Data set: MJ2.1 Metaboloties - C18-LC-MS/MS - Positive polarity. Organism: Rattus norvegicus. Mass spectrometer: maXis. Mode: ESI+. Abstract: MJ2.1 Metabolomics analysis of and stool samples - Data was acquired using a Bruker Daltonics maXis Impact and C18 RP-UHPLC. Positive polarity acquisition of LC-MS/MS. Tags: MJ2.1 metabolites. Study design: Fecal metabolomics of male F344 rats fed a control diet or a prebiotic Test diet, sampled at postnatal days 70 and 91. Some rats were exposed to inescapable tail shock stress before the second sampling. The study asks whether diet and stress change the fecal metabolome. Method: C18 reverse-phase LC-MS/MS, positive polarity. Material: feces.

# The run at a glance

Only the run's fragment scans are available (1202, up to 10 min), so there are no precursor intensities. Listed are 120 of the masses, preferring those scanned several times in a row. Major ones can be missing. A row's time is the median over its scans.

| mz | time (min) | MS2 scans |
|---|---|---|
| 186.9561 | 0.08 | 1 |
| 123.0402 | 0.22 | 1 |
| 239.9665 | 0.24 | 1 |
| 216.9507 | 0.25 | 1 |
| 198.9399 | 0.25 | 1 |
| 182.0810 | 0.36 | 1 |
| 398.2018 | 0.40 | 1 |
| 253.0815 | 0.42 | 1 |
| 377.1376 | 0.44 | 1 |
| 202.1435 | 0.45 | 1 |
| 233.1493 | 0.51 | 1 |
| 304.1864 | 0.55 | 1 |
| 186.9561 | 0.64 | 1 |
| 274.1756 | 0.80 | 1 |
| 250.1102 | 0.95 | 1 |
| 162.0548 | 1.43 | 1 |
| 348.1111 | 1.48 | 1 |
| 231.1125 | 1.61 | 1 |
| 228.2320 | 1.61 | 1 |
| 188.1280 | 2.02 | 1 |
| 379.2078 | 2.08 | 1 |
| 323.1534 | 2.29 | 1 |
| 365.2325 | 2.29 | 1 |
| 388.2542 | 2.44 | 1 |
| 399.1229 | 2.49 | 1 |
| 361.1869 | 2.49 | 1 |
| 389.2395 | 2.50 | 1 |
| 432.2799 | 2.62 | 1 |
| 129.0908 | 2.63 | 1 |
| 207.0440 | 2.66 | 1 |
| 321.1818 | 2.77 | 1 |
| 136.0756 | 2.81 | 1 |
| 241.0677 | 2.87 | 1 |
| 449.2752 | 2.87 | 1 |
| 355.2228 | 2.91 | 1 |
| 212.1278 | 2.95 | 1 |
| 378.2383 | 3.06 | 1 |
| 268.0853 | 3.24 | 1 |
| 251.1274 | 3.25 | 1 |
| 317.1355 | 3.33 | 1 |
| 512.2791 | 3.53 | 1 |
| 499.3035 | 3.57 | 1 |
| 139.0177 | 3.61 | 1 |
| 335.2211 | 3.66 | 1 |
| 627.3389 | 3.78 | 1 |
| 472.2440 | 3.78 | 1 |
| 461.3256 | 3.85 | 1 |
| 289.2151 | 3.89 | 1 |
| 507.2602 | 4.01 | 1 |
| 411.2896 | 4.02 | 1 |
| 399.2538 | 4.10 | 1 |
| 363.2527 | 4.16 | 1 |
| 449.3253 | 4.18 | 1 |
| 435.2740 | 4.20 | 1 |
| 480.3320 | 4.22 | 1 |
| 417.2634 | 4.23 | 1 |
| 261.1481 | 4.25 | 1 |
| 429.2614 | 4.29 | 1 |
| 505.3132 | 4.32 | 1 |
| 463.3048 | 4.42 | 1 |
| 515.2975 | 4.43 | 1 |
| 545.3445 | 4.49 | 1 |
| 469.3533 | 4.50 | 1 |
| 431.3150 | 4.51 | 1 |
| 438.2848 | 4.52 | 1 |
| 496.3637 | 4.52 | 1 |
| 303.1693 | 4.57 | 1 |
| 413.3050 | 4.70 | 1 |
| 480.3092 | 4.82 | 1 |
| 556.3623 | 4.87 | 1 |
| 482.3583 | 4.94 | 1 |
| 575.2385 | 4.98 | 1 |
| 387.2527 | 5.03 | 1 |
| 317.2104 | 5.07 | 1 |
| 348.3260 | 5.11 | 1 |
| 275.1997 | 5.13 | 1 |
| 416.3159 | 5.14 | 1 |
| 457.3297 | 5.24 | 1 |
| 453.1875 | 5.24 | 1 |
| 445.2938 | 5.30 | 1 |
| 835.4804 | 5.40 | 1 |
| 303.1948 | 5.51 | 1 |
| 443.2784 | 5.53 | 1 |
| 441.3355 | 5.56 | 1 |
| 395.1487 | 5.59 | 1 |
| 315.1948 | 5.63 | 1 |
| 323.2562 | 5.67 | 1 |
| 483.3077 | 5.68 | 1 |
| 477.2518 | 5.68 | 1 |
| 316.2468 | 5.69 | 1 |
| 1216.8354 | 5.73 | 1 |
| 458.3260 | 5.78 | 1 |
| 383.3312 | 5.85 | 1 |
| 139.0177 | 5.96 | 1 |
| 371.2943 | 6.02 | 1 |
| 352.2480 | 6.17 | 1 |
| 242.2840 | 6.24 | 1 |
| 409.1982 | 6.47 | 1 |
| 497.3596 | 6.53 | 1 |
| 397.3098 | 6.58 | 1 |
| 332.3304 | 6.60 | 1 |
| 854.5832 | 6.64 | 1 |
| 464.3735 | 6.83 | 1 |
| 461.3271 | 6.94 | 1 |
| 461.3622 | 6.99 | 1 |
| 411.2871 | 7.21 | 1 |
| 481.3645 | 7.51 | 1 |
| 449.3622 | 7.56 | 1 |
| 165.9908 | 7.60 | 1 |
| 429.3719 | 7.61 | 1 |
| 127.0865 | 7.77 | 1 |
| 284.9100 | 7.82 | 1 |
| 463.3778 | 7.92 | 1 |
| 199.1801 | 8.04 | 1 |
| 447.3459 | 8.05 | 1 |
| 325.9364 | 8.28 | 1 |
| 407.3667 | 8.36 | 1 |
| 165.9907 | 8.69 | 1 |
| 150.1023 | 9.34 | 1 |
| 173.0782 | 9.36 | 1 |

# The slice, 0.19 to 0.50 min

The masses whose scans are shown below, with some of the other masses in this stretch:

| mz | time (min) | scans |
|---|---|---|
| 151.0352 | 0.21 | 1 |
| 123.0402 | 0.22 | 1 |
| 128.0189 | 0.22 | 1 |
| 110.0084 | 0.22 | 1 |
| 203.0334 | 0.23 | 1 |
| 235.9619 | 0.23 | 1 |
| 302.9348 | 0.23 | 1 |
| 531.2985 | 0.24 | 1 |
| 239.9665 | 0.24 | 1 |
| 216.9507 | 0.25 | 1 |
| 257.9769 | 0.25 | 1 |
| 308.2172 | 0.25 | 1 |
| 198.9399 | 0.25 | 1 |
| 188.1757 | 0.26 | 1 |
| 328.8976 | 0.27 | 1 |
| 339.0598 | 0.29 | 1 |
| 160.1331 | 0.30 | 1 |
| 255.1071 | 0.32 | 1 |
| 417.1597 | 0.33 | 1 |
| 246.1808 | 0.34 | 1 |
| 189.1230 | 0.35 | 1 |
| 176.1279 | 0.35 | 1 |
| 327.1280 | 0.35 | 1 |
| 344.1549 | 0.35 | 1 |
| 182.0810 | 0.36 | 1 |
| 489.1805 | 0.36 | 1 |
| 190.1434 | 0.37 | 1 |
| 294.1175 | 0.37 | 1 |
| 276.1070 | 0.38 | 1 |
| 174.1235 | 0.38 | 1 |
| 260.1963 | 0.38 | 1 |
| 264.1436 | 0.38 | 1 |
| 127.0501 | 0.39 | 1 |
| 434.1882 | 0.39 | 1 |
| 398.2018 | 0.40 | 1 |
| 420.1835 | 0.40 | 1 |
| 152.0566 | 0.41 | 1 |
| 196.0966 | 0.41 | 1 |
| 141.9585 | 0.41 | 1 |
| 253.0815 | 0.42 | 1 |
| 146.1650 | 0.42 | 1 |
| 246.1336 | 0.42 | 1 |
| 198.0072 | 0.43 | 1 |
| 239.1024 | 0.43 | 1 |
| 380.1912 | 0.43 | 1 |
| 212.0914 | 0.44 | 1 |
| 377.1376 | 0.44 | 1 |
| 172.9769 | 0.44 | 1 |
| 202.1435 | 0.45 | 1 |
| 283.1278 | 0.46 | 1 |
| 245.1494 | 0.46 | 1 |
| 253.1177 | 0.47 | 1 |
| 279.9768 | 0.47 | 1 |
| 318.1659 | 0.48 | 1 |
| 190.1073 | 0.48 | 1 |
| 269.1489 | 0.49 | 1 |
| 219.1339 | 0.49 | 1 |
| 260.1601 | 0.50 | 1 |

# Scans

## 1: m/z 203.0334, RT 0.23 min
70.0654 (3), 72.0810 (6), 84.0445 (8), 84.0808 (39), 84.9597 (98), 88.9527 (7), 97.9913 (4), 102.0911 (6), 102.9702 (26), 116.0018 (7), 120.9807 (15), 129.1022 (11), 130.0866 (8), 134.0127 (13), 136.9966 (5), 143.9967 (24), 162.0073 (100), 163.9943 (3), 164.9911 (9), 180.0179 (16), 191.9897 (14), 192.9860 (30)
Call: Low-mass fragments fit 84.0445 C4H6NO+.

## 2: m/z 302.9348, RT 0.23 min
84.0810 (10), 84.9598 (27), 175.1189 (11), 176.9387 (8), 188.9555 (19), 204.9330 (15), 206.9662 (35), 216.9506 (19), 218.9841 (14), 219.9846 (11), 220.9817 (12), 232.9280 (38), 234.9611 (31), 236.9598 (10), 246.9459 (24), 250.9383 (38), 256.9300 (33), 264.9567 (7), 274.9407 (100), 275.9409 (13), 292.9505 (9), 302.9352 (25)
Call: Reads as inorganic or metal-containing ion. Confidence 0.80.

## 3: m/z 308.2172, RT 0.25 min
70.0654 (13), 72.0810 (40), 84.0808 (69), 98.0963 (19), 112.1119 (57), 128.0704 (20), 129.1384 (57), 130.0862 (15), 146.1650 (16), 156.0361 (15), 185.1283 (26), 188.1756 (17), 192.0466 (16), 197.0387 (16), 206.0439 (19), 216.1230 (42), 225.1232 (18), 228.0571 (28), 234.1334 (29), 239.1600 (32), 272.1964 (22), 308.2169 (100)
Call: C13H30N3O5+; most likely C13H29N3O5 as [M+H]+. No structure assigned. A better scan would help confirm this. Confidence 0.87.
Peak formulas, by exact mass:
  70.0654: C4H8N+
  72.0810: C4H10N+
  84.0808: C5H10N+
  98.0963: C6H12N+
  112.1119: C7H14N+ loss of C6H16N2O5
  128.0704: C6H10NO2+
  129.1384: C7H17N2+ loss of C6H13NO5
  130.0862: C6H12NO2+ loss of C7H18N2O3
  146.1650: C7H20N3+ loss of C6H10O5
  188.1756: C9H22N3O+ loss of C4H8O4
  216.1230: C10H18NO4+
  234.1334: C10H20NO5+ loss of C3H10N2
  239.1600: C9H23N2O5+ loss of C4H7N
  272.1964: C13H26N3O3+ loss of 2 H2O
  308.2169: precursor

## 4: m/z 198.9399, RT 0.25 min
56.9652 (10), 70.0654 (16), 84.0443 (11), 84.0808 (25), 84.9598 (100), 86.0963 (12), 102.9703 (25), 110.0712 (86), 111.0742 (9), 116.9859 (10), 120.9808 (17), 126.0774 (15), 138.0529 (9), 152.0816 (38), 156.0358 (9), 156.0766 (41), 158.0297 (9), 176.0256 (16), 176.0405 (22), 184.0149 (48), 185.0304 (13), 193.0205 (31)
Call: Not annotated.

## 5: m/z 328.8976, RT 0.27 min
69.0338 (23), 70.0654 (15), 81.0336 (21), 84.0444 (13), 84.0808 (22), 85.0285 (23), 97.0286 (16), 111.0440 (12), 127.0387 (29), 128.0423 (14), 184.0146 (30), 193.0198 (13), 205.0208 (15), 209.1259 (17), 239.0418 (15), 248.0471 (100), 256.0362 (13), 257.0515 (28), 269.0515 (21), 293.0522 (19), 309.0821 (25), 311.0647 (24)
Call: Low-mass fragments fit 127.0387 C6H7O3+, 111.0440 C6H7O2+, 97.0286 C5H5O2+, 85.0285 C4H5O2+, 84.0808 C5H10N+, 84.0444 C4H6NO+, 81.0336 C5H5O+, 70.0654 C4H8N+, 69.0338 C4H5O+.

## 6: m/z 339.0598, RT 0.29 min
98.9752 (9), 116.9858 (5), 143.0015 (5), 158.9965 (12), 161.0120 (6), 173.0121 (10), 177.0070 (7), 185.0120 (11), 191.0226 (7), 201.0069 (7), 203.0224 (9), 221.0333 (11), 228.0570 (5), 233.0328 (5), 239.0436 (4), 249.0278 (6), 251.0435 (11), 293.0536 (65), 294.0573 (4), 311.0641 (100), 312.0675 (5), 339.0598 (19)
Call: Reads as metal adduct ion. Confidence 0.72.

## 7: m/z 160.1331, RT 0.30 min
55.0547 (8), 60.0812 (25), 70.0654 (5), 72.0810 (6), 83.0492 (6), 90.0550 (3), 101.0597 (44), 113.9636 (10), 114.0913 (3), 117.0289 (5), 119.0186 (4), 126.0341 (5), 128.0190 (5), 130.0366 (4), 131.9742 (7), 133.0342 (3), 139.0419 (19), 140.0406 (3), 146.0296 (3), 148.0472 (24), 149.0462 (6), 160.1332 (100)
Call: Composition C8H18NO2+; not identified further. A better scan would help confirm this. Confidence 0.98.
Peak formulas, by exact mass:
  55.0547: C4H7+ loss of C4H11NO2
  60.0812: C3H10N+ loss of C5H8O2
  70.0654: C4H8N+ loss of C4H10O2
  72.0810: C4H10N+ loss of C4H8O2
  83.0492: C5H7O+
  90.0550: C3H8NO2+ loss of C5H10
  101.0597: C5H9O2+ loss of C3H9N
  114.0913: C6H12NO+ loss of C2H6O
  160.1332: precursor

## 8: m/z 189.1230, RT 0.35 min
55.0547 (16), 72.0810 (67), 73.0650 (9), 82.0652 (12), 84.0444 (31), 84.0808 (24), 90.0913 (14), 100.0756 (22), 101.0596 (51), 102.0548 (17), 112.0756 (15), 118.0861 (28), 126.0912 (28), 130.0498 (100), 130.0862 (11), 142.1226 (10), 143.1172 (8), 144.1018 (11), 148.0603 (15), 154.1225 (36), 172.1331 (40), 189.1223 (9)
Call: C8H17N2O3+; most likely C8H16N2O3 as [M+H]+. No structure assigned. Confidence 0.88.
Peak formulas, by exact mass:
  55.0547: C4H7+ loss of C4H10N2O3
  72.0810: C4H10N+ loss of C4H7NO3
  73.0650: C4H9O+ loss of C4H8N2O2
  82.0652: C5H8N+ loss of C3H9NO3
  84.0444: C4H6NO+ loss of C4H11NO2
  84.0808: C5H10N+ loss of C3H7NO3
  90.0913: C4H12NO+ loss of C4H5NO2
  100.0756: C5H10NO+ loss of C3H7NO2
  101.0596: C5H9O2+ loss of C3H8N2O
  102.0548: C4H8NO2+ loss of C4H9NO
  112.0756: C6H10NO+ loss of C2H7NO2
  118.0861: C5H12NO2+ loss of C3H5NO
  126.0912: C7H12NO+ loss of CH5NO2
  130.0498: C5H8NO3+ loss of C3H9N
  130.0862: C6H12NO2+ loss of C2H5NO
  143.1172: C7H15N2O+ loss of CH2O2
  144.1018: C7H14NO2+ loss of CH3NO
  189.1223: precursor

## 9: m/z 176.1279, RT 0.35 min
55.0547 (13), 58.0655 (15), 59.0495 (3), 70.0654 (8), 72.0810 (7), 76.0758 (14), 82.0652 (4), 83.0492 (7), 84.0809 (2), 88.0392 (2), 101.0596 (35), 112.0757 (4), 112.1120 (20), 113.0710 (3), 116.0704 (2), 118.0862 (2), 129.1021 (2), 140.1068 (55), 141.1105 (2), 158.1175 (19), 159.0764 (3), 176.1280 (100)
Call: [M+H]+ of C8H17NO3; best candidate, uncertain: 5-(2-hydroxypropylamino)pentanoic acid, CC(O)CNCCCCC(=O)O. Confidence 0.65.
Candidates for C8H17NO3 [M+H]+, with the chance of each:
  5-(2-hydroxypropylamino)pentanoic acid, CC(O)CNCCCCC(=O)O, p=65%
  none of these, p=35%
Peak formulas, by exact mass:
  55.0547: C4H7+ loss of C4H11NO3
  58.0655: C3H8N+ loss of C5H10O3
  59.0495: C3H7O+ loss of C5H11NO2
  70.0654: C4H8N+ loss of C4H10O3
  72.0810: C4H10N+ loss of C4H8O3
  76.0758: C3H10NO+ loss of C5H8O2
  82.0652: C5H8N+
  83.0492: C5H7O+
  101.0596: C5H9O2+ loss of C3H9NO
  112.0757: C6H10NO+
  112.1120: C7H14N+ loss of CH2O2 + H2O
  116.0704: C5H10NO2+ loss of C3H8O
  118.0862: C5H12NO2+ loss of C3H6O
  140.1068: C8H14NO+ loss of 2 H2O
  158.1175: C8H16NO2+ loss of H2O
  176.1280: precursor

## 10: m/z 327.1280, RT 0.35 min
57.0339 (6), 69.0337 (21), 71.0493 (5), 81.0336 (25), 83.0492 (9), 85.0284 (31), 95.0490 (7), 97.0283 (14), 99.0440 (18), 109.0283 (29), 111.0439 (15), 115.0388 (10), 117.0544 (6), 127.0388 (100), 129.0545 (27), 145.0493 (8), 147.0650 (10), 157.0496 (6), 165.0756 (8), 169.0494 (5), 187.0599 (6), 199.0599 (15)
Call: Composition C12H23O10+; not identified further. Confidence 1.00. Class: Fatty Acyls.
Candidates for C12H24O11 [M+H-H2O]+, with the chance of each:
  maltitol, OCC(O)C(O)C(OC1OC(CO)C(O)C(O)C1O)C(O)CO, p=28%
  alpha-Galf-(1->2)-Gal-OH, OCC(O)C(O)C(O)C(CO)OC1OC(C(O)CO)C(O)C1O, p=3%
  none of these, p=69%
Peak formulas, by exact mass:
  57.0339: C3H5O+
  69.0337: C4H5O+
  71.0493: C4H7O+
  81.0336: C5H5O+
  83.0492: C5H7O+
  85.0284: C4H5O2+
  95.0490: C6H7O+
  97.0283: C5H5O2+
  99.0440: C5H7O2+
  109.0283: C6H5O2+
  111.0439: C6H7O2+
  115.0388: C5H7O3+
  117.0544: C5H9O3+
  127.0388: C6H7O3+
  129.0545: C6H9O3+ loss of C6H14O7
  145.0493: C6H9O4+ loss of C6H14O6
  147.0650: C6H11O4+ loss of C6H12O6
  157.0496: C7H9O4+
  165.0756: C6H13O5+ loss of C6H10O5
  169.0494: C8H9O4+
  199.0599: C9H11O5+

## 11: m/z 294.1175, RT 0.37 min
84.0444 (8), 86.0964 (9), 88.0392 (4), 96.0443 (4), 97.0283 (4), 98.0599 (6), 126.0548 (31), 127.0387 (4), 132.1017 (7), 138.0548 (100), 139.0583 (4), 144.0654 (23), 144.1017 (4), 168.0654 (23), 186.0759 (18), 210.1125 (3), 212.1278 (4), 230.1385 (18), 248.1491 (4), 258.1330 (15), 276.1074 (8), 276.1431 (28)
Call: [M+H]+ of C11H19NO8; best candidate, uncertain: N-Acetylmuramic Acid, CC(=O)NC1C(O)OC(CO)C(O)C1OC(C)C(=O)O. Confidence 0.62. Class: Organooxygen compounds.
Candidates for C11H19NO8 [M+H]+, with the chance of each:
  N-Acetylmuramic Acid, CC(=O)NC1C(O)OC(CO)C(O)C1OC(C)C(=O)O, p=69%
  none of these, p=31%
Peak formulas, by exact mass:
  84.0444: C4H6NO+
  86.0964: C5H12N+
  88.0392: C3H6NO2+
  96.0443: C5H6NO+ loss of C6H14O7
  97.0283: C5H5O2+ loss of C6H15NO6
  98.0599: C5H8NO+ loss of C6H12O7
  126.0548: C6H8NO2+ loss of C5H12O6
  127.0387: C6H7O3+ loss of C5H13NO5
  132.1017: C6H14NO2+ loss of C5H6O6
  138.0548: C7H8NO2+
  144.0654: C6H10NO3+ loss of C5H10O5
  168.0654: C8H10NO3+
  186.0759: C8H12NO4+ loss of C3H8O4
  276.1074: C11H18NO7+ loss of H2O

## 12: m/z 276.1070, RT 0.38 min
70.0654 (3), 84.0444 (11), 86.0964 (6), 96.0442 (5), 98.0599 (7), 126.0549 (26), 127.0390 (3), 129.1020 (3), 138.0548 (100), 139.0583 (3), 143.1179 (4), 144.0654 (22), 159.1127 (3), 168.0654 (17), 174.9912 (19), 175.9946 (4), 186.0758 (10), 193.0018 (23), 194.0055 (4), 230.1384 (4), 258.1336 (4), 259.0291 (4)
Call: Appears at about the same time as scan 11, and together they fit one molecule, C11H19NO8, as [M+H]+ there and [M+H-H2O]+ here. [M+H-H2O]+ of C11H19NO8; best candidate, uncertain: N-Acetylmuramic Acid, CC(=O)NC1C(O)OC(CO)C(O)C1OC(C)C(=O)O. Confidence 0.70. Class: Organooxygen compounds.
Candidates, with the chance of each:
  N-Acetylmuramic Acid, CC(=O)NC1C(O)OC(CO)C(O)C1OC(C)C(=O)O as [M+H-H2O]+, p=70%
  CC(O)=NC1C2OCC(O2)C(O)C1OC(C)C(=O)O as [M+H]+, p=17%
  none of these, p=13%
Peak formulas, by exact mass:
  84.0444: C4H6NO+ loss of C7H12O6
  86.0964: C5H12N+ loss of C6H6O7
  96.0442: C5H6NO+ loss of C6H12O6
  98.0599: C5H8NO+ loss of C6H10O6
  126.0549: C6H8NO2+ loss of C5H10O5
  138.0548: C7H8NO2+ loss of C4H10O5
  144.0654: C6H10NO3+ loss of C5H8O4
  168.0654: C8H10NO3+ loss of C3H8O4
  186.0758: C8H12NO4+ loss of C3H6O3

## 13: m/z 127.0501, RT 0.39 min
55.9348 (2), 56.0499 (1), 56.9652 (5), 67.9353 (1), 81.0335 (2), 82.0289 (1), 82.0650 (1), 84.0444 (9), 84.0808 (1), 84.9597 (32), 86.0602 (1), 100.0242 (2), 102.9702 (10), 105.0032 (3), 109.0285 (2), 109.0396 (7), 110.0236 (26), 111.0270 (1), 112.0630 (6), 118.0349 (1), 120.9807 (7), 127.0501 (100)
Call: Composition C5H7N2O2+; not identified further. A better scan would help confirm this.

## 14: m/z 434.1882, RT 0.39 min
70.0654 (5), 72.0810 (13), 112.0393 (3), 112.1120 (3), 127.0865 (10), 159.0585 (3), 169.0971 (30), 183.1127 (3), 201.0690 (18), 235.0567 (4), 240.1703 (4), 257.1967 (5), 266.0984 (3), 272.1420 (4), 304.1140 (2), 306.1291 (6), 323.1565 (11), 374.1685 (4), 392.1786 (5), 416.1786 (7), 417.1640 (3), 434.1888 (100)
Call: C17H32N5O4S2+; most likely C17H31N5O4S2 as [M+H]+. No structure assigned. Confidence 0.87. Class: Carboxylic acids and derivatives.
Peak formulas, by exact mass:
  70.0654: C4H8N+
  72.0810: C4H10N+
  112.0393: C5H6NO2+
  112.1120: C7H14N+
  127.0865: C6H11N2O+
  159.0585: C6H11N2OS+
  169.0971: C8H13N2O2+
  183.1127: C9H15N2O2+
  240.1703: C12H22N3O2+ loss of C5H10N2O2S2
  257.1967: C12H25N4O2+ loss of C5H7NO2S2
  266.0984: C9H20N3O2S2+ loss of C8H12N2O2
  272.1420: C12H22N3O2S+ loss of C5H10N2O2S
  304.1140: C12H22N3O2S2+ loss of C5H10N2O2
  323.1565: C12H27N4O2S2+ loss of C5H5NO2
  374.1685: C15H28N5O2S2+ loss of C2H4O2
  392.1786: C15H30N5O3S2+ loss of C2H2O
  416.1786: C17H30N5O3S2+ loss of H2O
  417.1640: C17H29N4O4S2+ loss of NH3
  434.1888: precursor

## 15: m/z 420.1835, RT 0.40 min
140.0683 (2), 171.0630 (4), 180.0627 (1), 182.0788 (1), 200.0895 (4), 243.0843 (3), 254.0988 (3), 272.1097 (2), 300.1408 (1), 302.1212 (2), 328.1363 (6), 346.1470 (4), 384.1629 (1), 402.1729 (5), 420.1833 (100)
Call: Mass differences fit H2O to 402.1729. Ranked ion formulas (unconfirmed): C16H31NNaO10+ 0.85. The first would be C16H31NO10 as [M+Na]+. If C16H31NNaO10+: assigned ions: 402.1729 C16H29NNaO9+, 346.1470 C13H25NNaO8+, 328.1363 C13H23NNaO7+, 302.1212 C11H21NNaO7+, 300.1408 C12H23NNaO6+, 272.1097 C10H19NNaO6+, 243.0843 C9H16NaO6+, 200.0895 C7H15NNaO4+, 182.0788 C7H13NNaO3+, 180.0627 C7H11NNaO3+, 171.0630 C6H12NaO4+, 140.0683 C5H11NNaO2+.

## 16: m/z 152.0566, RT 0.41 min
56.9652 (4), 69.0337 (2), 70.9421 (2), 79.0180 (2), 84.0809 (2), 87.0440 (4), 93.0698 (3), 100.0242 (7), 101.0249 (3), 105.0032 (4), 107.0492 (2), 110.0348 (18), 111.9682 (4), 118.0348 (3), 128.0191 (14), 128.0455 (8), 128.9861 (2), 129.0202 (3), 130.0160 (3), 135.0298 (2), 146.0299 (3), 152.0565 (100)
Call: Composition C5H6N5O+; not identified further.

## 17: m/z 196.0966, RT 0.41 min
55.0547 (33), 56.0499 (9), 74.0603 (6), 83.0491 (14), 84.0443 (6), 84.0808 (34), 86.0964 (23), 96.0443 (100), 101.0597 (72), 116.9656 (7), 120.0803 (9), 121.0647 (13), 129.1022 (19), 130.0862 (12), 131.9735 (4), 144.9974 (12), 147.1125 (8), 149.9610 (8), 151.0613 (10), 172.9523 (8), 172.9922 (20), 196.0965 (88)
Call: Ion formula probably C10H14NO3+. Confidence 0.78.
Candidates for C10H14NO3 [M]+, with the chance of each:
  O=C(O)CCCC[n+]1cccc(O)c1 (in silico), p=15%
  none of these, p=85%
Peak formulas, by exact mass:
  55.0547: C4H7+ loss of C6H7NO3
  56.0499: C3H6N+ loss of C7H8O3
  74.0603: C3H8NO+ loss of C7H6O2
  83.0491: C5H7O+ loss of C5H7NO2
  84.0443: C4H6NO+ loss of C6H8O2
  84.0808: C5H10N+ loss of C5H4O3
  96.0443: C5H6NO+ loss of C5H8O2
  101.0597: C5H9O2+ loss of C5H5NO
  120.0803: C8H10N+ loss of C2H4O3
  121.0647: C8H9O+ loss of C2H5NO2
  130.0862: C6H12NO2+ loss of C4H2O
  196.0965: precursor

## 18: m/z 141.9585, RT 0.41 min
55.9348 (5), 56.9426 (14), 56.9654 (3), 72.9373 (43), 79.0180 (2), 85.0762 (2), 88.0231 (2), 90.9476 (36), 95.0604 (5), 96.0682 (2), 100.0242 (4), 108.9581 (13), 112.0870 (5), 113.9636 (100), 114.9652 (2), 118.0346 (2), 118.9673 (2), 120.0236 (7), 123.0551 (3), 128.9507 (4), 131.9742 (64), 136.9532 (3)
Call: Reads as inorganic or metal-containing ion. Confidence 0.80.

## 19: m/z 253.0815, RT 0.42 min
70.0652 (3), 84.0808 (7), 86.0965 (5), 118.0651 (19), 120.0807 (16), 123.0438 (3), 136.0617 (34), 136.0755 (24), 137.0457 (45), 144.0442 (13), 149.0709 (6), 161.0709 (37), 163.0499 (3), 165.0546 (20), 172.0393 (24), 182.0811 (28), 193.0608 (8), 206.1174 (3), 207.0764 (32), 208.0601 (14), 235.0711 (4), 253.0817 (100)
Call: Ion formula probably C11H13N2O5+. Confidence 0.58.
Candidates for C11H12N2O5 [M+H]+, with the chance of each:
  NC(=O)C(=O)NC(Cc1ccc(O)cc1)C(=O)O (in silico), p=12%
  none of these, p=88%
Peak formulas, by exact mass:
  70.0652: C4H8N+ loss of C7H5NO5
  84.0808: C5H10N+ loss of C6H3NO5
  118.0651: C8H8N+ loss of C3H5NO5
  120.0807: C8H10N+ loss of C3H3NO5
  123.0438: C7H7O2+ loss of C4H6N2O3
  136.0755: C8H10NO+ loss of C3H3NO4
  144.0442: C9H6NO+ loss of C2H7NO4
  149.0709: C8H9N2O+ loss of C3H4O4
  161.0709: C9H9N2O+ loss of C2H4O4
  163.0499: C8H7N2O2+ loss of C3H6O3
  165.0546: C9H9O3+ loss of C2H4N2O2
  172.0393: C10H6NO2+
  182.0811: C9H12NO3+ loss of C2HNO2
  193.0608: C9H9N2O3+ loss of C2H4O2
  207.0764: C10H11N2O3+ loss of CH2O2
  208.0601: C10H10NO4+ loss of CH3NO
  235.0711: C11H11N2O4+ loss of H2O
  253.0817: precursor

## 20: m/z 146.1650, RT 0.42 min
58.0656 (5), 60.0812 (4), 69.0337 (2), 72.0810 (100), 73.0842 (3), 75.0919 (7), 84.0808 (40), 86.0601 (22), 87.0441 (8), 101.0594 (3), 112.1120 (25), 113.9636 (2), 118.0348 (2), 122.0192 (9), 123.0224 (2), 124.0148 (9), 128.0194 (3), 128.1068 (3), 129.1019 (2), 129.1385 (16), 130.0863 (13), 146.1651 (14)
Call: [M+H]+ of C7H19N3, probably spermidine, NCCCCNCCCN. Confidence 0.88. Class: Organonitrogen compounds.
Candidates for C7H19N3 [M+H]+, with the chance of each:
  spermidine, NCCCCNCCCN, p=88%
  none of these, p=12%
Peak formulas, by exact mass:
  58.0656: C3H8N+ loss of C4H12N2
  72.0810: C4H10N+ (piece *CCCCN)
  75.0919: C3H11N2+ loss of C4H9N
  129.1385: C7H17N2+ loss of NH3
  146.1651: precursor

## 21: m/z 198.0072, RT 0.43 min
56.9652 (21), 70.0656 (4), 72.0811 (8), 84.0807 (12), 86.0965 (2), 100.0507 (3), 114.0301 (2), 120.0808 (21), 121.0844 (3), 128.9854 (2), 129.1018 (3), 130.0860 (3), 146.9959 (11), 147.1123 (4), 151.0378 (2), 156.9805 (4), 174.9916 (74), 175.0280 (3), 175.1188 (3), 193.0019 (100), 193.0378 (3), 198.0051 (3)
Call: Reads as metal adduct ion. Confidence 0.50.

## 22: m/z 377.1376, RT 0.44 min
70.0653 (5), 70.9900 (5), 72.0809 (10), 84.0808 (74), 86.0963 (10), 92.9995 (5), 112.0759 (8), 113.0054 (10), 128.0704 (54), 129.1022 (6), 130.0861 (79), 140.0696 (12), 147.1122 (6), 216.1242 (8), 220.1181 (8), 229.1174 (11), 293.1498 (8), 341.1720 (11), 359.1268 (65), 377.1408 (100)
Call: Mass differences fit H2O to 359.1268. Low-mass fragments fit 147.1122 C6H15N2O2+, 130.0861 C6H12NO2+, 129.1022 C6H13N2O+, 128.0704 C6H10NO2+, 112.0759 C6H10NO+, 86.0963 C5H12N+, 84.0808 C5H10N+, 72.0809 C4H10N+, 70.0653 C4H8N+. Ranked ion formulas (unconfirmed): C15H25N2O7S+ 0.36.

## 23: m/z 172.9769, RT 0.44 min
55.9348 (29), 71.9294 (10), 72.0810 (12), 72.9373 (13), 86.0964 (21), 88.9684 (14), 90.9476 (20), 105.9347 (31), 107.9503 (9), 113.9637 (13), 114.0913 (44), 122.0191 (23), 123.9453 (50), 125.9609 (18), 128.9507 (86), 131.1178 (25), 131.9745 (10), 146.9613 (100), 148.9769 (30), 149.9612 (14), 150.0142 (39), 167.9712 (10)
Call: Reads as inorganic or metal-containing ion. Confidence 0.80.

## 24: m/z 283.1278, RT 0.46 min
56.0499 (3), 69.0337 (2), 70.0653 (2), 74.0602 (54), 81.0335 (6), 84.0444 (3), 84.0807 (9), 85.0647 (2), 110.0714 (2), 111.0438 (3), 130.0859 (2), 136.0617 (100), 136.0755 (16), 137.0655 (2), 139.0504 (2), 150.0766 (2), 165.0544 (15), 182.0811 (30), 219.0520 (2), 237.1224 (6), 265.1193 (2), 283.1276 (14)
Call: Composition C13H19N2O5+; not identified further. Confidence 0.99. Class: Carboxylic acids and derivatives.
Peak formulas, by exact mass:
  74.0602: C3H8NO+
  81.0335: C5H5O+
  84.0807: C5H10N+ loss of C8H9NO5
  136.0755: C8H10NO+ loss of C5H9NO4
  165.0544: C9H9O3+ loss of C4H10N2O2
  182.0811: C9H12NO3+ loss of C4H7NO2
  237.1224: C12H17N2O3+ loss of CH2O2
  283.1276: precursor

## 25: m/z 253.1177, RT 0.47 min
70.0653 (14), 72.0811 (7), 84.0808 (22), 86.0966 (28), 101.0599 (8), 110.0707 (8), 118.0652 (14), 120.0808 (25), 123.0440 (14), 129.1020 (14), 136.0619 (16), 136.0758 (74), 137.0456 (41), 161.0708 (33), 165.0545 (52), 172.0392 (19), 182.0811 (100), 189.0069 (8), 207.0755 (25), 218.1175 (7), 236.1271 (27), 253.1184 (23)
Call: C12H17N2O4+; most likely C12H16N2O4 as [M+H]+. No structure assigned. Confidence 0.87.
Peak formulas, by exact mass:
  70.0653: C4H8N+ loss of C8H9NO4
  72.0811: C4H10N+ loss of C8H7NO4
  84.0808: C5H10N+ loss of C7H7NO4
  86.0966: C5H12N+ loss of C7H5NO4
  101.0599: C5H9O2+ loss of C7H8N2O2
  118.0652: C8H8N+ loss of C4H9NO4
  120.0808: C8H10N+ loss of C4H7NO4
  123.0440: C7H7O2+ loss of C5H10N2O2
  129.1020: C6H13N2O+ loss of C6H4O3
  136.0758: C8H10NO+ loss of C4H7NO3
  161.0708: C9H9N2O+ loss of C3H8O3
  165.0545: C9H9O3+ loss of C3H8N2O
  172.0392: C10H6NO2+
  182.0811: C9H12NO3+ loss of C3H5NO
  207.0755: C10H11N2O3+ loss of C2H6O
  253.1184: precursor

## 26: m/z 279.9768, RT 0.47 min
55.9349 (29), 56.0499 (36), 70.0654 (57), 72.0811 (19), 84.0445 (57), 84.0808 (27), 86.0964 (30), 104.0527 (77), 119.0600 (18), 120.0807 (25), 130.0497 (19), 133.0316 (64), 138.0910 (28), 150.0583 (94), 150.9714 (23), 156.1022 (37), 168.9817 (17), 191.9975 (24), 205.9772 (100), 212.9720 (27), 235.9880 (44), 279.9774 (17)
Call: Mass differences fit CO2 to 235.9880, C2H2O3 to 205.9772. Low-mass fragments fit 72.0811 C4H10N+, 70.0654 C4H8N+, 56.0499 C3H6N+.

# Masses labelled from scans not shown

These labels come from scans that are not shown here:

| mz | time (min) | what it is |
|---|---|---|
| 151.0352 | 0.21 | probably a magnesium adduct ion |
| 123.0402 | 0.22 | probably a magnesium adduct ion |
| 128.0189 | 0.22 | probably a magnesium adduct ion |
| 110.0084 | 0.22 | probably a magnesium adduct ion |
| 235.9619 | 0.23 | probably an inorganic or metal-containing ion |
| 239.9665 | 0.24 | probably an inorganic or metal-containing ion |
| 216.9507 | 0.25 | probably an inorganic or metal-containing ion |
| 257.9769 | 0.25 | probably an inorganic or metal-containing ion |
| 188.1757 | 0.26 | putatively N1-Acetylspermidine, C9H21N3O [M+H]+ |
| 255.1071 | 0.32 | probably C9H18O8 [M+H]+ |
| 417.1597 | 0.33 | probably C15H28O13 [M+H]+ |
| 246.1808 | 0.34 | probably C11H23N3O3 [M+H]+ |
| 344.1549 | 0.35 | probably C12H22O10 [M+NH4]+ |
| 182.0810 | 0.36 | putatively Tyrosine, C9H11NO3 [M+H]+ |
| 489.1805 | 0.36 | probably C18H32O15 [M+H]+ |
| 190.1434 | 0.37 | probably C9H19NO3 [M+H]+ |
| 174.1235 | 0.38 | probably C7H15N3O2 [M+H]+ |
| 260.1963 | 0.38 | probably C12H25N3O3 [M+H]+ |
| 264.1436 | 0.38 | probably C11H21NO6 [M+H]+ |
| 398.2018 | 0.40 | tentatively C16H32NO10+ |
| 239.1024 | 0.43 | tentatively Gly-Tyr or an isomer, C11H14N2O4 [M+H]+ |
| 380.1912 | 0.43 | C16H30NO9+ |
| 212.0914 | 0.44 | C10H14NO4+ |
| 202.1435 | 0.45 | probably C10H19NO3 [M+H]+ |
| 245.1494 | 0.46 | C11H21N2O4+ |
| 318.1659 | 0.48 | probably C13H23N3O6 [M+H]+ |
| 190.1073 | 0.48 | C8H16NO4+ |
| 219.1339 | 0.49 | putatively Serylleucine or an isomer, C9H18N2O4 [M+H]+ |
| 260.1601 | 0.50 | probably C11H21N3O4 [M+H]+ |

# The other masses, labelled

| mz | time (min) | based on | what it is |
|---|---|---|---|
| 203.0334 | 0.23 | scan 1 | no label |
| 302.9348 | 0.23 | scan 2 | probably an inorganic or metal-containing ion |
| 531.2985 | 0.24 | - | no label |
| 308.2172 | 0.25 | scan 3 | probably C13H29N3O5 [M+H]+ |
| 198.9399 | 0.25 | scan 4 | no label |
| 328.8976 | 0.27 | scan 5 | no label |
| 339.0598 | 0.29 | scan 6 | probably a metal adduct ion |
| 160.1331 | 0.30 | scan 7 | probably C8H18NO2+ |
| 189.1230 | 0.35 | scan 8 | probably C8H16N2O3 [M+H]+ |
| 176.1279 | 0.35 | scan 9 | tentatively 5-(2-hydroxypropylamino)pentanoic acid, C8H17NO3 [M+H]+ |
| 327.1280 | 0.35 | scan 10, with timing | probably [M+H]+ of the molecule that gives 344.1549 (C12H22O10) |
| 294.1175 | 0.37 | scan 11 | tentatively N-Acetylmuramic Acid, C11H19NO8 [M+H]+ |
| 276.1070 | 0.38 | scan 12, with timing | probably [M+H-H2O]+ of the molecule that gives 294.1175 (tentatively N-Acetylmuramic Acid) |
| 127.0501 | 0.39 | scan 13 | probably C5H7N2O2+ |
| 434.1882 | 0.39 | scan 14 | probably C17H31N5O4S2 [M+H]+ |
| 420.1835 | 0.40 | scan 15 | no label |
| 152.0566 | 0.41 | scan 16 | probably C5H6N5O+ |
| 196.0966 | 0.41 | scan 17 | tentatively C10H14NO3+ |
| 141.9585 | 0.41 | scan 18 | probably an inorganic or metal-containing ion |
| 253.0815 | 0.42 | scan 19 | tentatively C11H13N2O5+ |
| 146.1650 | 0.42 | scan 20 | likely spermidine, C7H19N3 [M+H]+ |
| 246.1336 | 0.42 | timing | probably [M+H-H2O]+ of the molecule that gives 264.1436 (C11H21NO6) |
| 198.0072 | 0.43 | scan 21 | probably a metal adduct ion |
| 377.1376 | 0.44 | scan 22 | no label |
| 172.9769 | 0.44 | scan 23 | probably an inorganic or metal-containing ion |
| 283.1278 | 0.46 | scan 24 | C13H19N2O5+ |
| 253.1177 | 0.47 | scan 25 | probably C12H16N2O4 [M+H]+ |
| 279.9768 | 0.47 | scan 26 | no label |
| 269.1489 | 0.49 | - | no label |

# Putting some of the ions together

- At 0.35 min, 2 masses probably come from one molecule, C12H22O10: 344.1549 [M+NH4]+ and 327.1280 [M+H]+.
- At 0.37 min, 2 masses probably come from one molecule, tentatively N-Acetylmuramic Acid (C11H19NO8): 294.1175 [M+H]+ and 276.1070 [M+H-H2O]+.
- At 0.38 min, 2 masses probably come from one molecule, C11H21NO6: 264.1436 [M+H]+ and 246.1336 [M+H-H2O]+.